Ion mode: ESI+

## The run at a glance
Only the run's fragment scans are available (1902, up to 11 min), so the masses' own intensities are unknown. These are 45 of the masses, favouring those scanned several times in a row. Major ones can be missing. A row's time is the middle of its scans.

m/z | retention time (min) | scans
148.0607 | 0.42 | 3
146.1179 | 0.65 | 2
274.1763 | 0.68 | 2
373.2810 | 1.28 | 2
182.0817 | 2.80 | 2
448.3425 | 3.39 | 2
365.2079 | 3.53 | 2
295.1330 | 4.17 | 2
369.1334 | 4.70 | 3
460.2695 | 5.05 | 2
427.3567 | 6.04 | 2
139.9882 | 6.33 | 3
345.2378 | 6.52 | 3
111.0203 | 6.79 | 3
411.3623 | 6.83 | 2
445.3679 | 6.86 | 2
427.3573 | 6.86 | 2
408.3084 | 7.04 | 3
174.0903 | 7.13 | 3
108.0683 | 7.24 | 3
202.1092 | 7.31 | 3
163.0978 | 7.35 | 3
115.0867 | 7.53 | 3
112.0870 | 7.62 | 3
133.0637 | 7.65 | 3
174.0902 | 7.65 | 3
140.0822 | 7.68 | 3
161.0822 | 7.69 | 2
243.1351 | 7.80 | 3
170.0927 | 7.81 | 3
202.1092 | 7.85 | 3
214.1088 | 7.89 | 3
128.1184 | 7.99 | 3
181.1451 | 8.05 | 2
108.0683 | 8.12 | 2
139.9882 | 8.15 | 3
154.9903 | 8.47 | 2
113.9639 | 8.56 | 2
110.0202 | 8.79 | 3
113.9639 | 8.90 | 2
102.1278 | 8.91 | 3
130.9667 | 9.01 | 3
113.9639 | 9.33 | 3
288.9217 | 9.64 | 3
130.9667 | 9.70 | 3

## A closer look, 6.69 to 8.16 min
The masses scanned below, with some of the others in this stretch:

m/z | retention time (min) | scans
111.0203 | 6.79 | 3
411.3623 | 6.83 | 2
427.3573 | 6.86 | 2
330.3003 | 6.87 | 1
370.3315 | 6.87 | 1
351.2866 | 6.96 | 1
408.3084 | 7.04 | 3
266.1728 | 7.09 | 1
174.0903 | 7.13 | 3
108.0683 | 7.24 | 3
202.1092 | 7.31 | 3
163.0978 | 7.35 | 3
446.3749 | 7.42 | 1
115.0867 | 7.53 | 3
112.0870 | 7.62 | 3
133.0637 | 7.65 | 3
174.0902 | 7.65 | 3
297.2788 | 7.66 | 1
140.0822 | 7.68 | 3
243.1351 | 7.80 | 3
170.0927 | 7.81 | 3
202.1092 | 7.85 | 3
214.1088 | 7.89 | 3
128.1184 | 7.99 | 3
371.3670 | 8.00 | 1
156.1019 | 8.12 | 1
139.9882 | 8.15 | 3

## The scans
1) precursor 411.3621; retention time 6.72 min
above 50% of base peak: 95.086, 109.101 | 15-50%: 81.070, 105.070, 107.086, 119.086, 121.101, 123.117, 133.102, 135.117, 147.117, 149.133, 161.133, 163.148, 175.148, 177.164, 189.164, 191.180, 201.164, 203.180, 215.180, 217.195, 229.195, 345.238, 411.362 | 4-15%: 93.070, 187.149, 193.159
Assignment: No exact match. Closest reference: Ursolic acid, CC1CCC2(C(=O)O)CCC3(C)C(=CCC4C5(C)CCC(O)C(C)(C)C5CCC43C)C2C1C ([M+H-H2O]+ 439.3571), shifted by -27.9949 (-CO). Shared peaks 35, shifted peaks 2. Ion formula C29H47O+. The link is tentative.
Assigned peaks:
- 81.070 C6H9+
- 93.070 C7H9+
- 95.086 C7H11+
- 105.070 C8H9+
- 107.086 C8H11+
- 109.101 C8H13+
- 119.086 C9H11+
- 121.101 C9H13+
- 123.117 C9H15+
- 133.102 C10H13+
- 135.117 C10H15+
- 147.117 C11H15+
- 149.133 C11H17+
- 161.133 C12H17+
- 163.148 C12H19+
- 175.148 C13H19+
- 177.164 C13H21+
- 187.149 C14H19+
- 189.164 C14H21+
- 191.180 C14H23+
- 201.164 C15H21+
- 203.180 C15H23+
- 215.180 C16H23+ loss of C13H24O
- 217.195 C16H25+ loss of C13H22O
- 411.362 precursor

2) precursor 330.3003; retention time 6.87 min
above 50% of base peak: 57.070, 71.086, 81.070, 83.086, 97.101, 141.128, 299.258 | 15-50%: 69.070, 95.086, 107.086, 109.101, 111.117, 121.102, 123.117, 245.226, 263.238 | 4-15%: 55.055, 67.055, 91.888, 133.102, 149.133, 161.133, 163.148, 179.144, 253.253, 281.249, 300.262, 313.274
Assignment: The ion is C19H40NO3+. (p = 1.00).
Assigned peaks:
- 55.055 C4H7+
- 57.070 C4H9+
- 67.055 C5H7+
- 69.070 C5H9+
- 71.086 C5H11+
- 81.070 C6H9+
- 83.086 C6H11+
- 95.086 C7H11+
- 97.101 C7H13+
- 107.086 C8H11+
- 109.101 C8H13+
- 111.117 C8H15+
- 121.102 C9H13+
- 123.117 C9H15+
- 133.102 C10H13+
- 141.128 C9H17O+ loss of C10H23NO2
- 149.133 C11H17+
- 161.133 C12H17+
- 163.148 C12H19+
- 179.144 C12H19O+
- 245.226 C18H29+
- 253.253 C17H33O+ loss of C2H7NO2
- 263.238 C18H31O+
- 281.249 C18H33O2+
- 299.258 C18H35O3+ loss of CH5N
- 313.274 C19H37O3+ loss of NH3

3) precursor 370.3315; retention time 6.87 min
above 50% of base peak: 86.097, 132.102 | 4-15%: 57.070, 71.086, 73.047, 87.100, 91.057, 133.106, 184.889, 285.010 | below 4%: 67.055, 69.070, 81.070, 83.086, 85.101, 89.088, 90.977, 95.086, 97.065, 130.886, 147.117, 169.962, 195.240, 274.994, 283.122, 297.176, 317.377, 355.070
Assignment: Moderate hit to Leu-C16:0, CCCCCCCCCCCCCCCC(=O)NC(CC(C)C)C(=O)O; C22H43NO3 as [M+H]+. The formula is firmer than the structure. The spectrum does not place double bonds or branches.
Assigned peaks:
- 81.070 C6H9+
- 83.086 C6H11+
- 85.101 C6H13+
- 86.097 C5H12N+
- 95.086 C7H11+
- 132.102 C6H14NO2+

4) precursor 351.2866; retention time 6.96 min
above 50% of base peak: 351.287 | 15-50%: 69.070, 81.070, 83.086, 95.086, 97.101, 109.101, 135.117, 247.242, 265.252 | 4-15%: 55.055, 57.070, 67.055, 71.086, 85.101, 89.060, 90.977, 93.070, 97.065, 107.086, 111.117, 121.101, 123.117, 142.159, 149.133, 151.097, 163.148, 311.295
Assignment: Ion C20H40NaO3+, likely [M+Na]+ of C20H40O3; structure open. Another ion of the same compound would help confirm this. (p = 0.90).
Assigned peaks:
- 55.055 C4H7+
- 57.070 C4H9+
- 67.055 C5H7+
- 69.070 C5H9+
- 71.086 C5H11+
- 81.070 C6H9+
- 83.086 C6H11+
- 85.101 C6H13+
- 93.070 C7H9+
- 95.086 C7H11+
- 97.065 C6H9O+
- 97.101 C7H13+
- 107.086 C8H11+
- 109.101 C8H13+
- 111.117 C8H15+
- 121.101 C9H13+
- 123.117 C9H15+
- 135.117 C10H15+
- 149.133 C11H17+
- 163.148 C12H19+
- 247.242 C18H31+
- 265.252 C18H33O+
- 311.295 C20H39O2+ loss of HNaO
- 351.287 precursor

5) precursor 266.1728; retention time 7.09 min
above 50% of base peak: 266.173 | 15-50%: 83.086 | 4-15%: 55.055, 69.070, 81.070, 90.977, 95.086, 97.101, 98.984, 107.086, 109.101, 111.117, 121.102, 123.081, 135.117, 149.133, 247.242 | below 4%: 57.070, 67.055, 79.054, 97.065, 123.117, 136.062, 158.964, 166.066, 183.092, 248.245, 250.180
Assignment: The ion is C13H25NNaO3+. Another ion of the same compound would help confirm this. (p = 0.91).
Assigned peaks:
- 55.055 C4H7+
- 57.070 C4H9+
- 67.055 C5H7+ loss of C8H18NNaO3
- 69.070 C5H9+ loss of C8H16NNaO3
- 79.054 C6H7+
- 81.070 C6H9+ loss of C7H16NNaO3
- 83.086 C6H11+ loss of C7H14NNaO3
- 95.086 C7H11+ loss of C6H14NNaO3
- 97.065 C6H9O+ loss of C7H16NNaO2
- 97.101 C7H13+ loss of C6H12NNaO3
- 107.086 C8H11+
- 109.101 C8H13+ loss of C5H12NNaO3
- 111.117 C8H15+ loss of C5H10NNaO3
- 121.102 C9H13+
- 123.081 C8H11O+
- 123.117 C9H15+ loss of C4H10NNaO3
- 135.117 C10H15+
- 149.133 C11H17+
- 266.173 precursor

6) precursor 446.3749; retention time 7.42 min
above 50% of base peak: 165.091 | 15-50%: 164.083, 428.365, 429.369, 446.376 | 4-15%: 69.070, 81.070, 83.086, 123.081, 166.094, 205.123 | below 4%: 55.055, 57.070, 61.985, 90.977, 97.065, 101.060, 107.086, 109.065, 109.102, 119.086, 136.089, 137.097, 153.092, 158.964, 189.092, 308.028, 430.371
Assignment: Level 4: C27H47N3O2 | [M+H]+.
Assigned peaks:
- 69.070 C5H9+
- 81.070 C6H9+
- 83.086 C6H11+
- 123.081 C8H11O+
- 164.083 C10H12O2+•
- 165.091 C10H13O2+
- 205.123 C13H17O2+
- 428.365 C27H46N3O+ loss of H2O
- 446.376 precursor

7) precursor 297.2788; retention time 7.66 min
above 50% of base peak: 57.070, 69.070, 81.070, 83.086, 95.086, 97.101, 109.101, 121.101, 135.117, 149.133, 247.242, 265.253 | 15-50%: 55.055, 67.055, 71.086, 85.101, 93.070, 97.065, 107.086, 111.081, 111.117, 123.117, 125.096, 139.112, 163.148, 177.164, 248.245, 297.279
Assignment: A weak lead: FA 18:1 methyl ester, C19H36O2, [M+H]+. (p = 0.65).
Assigned peaks:
- 55.055 C4H7+
- 57.070 C4H9+
- 67.055 C5H7+
- 69.070 C5H9+
- 71.086 C5H11+
- 81.070 C6H9+
- 83.086 C6H11+
- 85.101 C6H13+
- 93.070 C7H9+
- 95.086 C7H11+
- 97.065 C6H9O+
- 97.101 C7H13+
- 107.086 C8H11+
- 109.101 C8H13+ loss of C11H24O2
- 111.081 C7H11O+ loss of C12H26O
- 111.117 C8H15+ loss of C11H22O2
- 121.101 C9H13+
- 123.117 C9H15+ loss of C10H22O2
- 125.096 C8H13O+ loss of C11H24O
- 135.117 C10H15+
- 139.112 C9H15O+ loss of C10H22O
- 149.133 C11H17+
- 163.148 C12H19+
- 247.242 C18H31+
- 265.253 C18H33O+ loss of CH4O
- 297.279 precursor

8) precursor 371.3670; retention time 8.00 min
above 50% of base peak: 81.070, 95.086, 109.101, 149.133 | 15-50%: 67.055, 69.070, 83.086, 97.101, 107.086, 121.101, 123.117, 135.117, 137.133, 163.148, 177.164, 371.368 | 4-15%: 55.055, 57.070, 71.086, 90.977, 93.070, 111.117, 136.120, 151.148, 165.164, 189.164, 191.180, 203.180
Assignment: The ion is C27H47+. (p = 1.00).
Assigned peaks:
- 55.055 C4H7+
- 57.070 C4H9+
- 67.055 C5H7+
- 69.070 C5H9+
- 71.086 C5H11+
- 81.070 C6H9+
- 83.086 C6H11+
- 93.070 C7H9+
- 95.086 C7H11+
- 97.101 C7H13+
- 107.086 C8H11+
- 109.101 C8H13+
- 111.117 C8H15+
- 121.101 C9H13+
- 123.117 C9H15+
- 135.117 C10H15+
- 137.133 C10H17+
- 149.133 C11H17+
- 151.148 C11H19+
- 163.148 C12H19+
- 165.164 C12H21+
- 177.164 C13H21+ loss of C14H26
- 189.164 C14H21+ loss of C13H26
- 191.180 C14H23+ loss of C13H24
- 203.180 C15H23+ loss of C12H24
- 371.368 precursor

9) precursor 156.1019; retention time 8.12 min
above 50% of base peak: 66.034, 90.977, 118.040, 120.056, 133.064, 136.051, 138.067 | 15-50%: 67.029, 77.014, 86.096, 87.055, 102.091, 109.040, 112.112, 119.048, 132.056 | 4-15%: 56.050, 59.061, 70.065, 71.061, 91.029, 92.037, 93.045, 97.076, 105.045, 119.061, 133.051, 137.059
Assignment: Ion C8H14NO2+, likely [M+H]+ of C8H13NO2; structure open. Some main peaks are unassigned, so the spectrum may be mixed.

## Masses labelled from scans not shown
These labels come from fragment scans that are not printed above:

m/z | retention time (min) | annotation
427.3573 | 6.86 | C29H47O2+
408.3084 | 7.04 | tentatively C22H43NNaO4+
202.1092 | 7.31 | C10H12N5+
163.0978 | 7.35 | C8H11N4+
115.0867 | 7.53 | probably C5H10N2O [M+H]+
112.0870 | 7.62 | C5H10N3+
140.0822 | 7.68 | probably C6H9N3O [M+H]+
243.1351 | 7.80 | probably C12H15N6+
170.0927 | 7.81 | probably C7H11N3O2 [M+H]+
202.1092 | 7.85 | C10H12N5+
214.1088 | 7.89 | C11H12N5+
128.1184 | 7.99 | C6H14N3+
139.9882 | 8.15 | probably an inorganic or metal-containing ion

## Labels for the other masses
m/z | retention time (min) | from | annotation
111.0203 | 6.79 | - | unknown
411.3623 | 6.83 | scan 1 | C29H47O+
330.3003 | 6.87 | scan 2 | C19H40NO3+
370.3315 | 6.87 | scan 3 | tentatively Leu-C16:0 or an isomer, C22H43NO3 [M+H]+
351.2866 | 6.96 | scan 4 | probably C20H40O3 [M+Na]+
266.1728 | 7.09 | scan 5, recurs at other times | probably C13H25NNaO3+ (perhaps background, or a peak's tail)
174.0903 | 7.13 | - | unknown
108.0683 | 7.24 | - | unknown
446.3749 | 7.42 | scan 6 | probably C27H47N3O2 [M+H]+
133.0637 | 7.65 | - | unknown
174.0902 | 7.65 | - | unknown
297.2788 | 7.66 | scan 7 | tentatively FA 18:1 methyl ester, C19H36O2 [M+H]+
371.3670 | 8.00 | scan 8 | C27H47+
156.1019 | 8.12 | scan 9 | probably C8H13NO2 [M+H]+ (the spectrum may be mixed)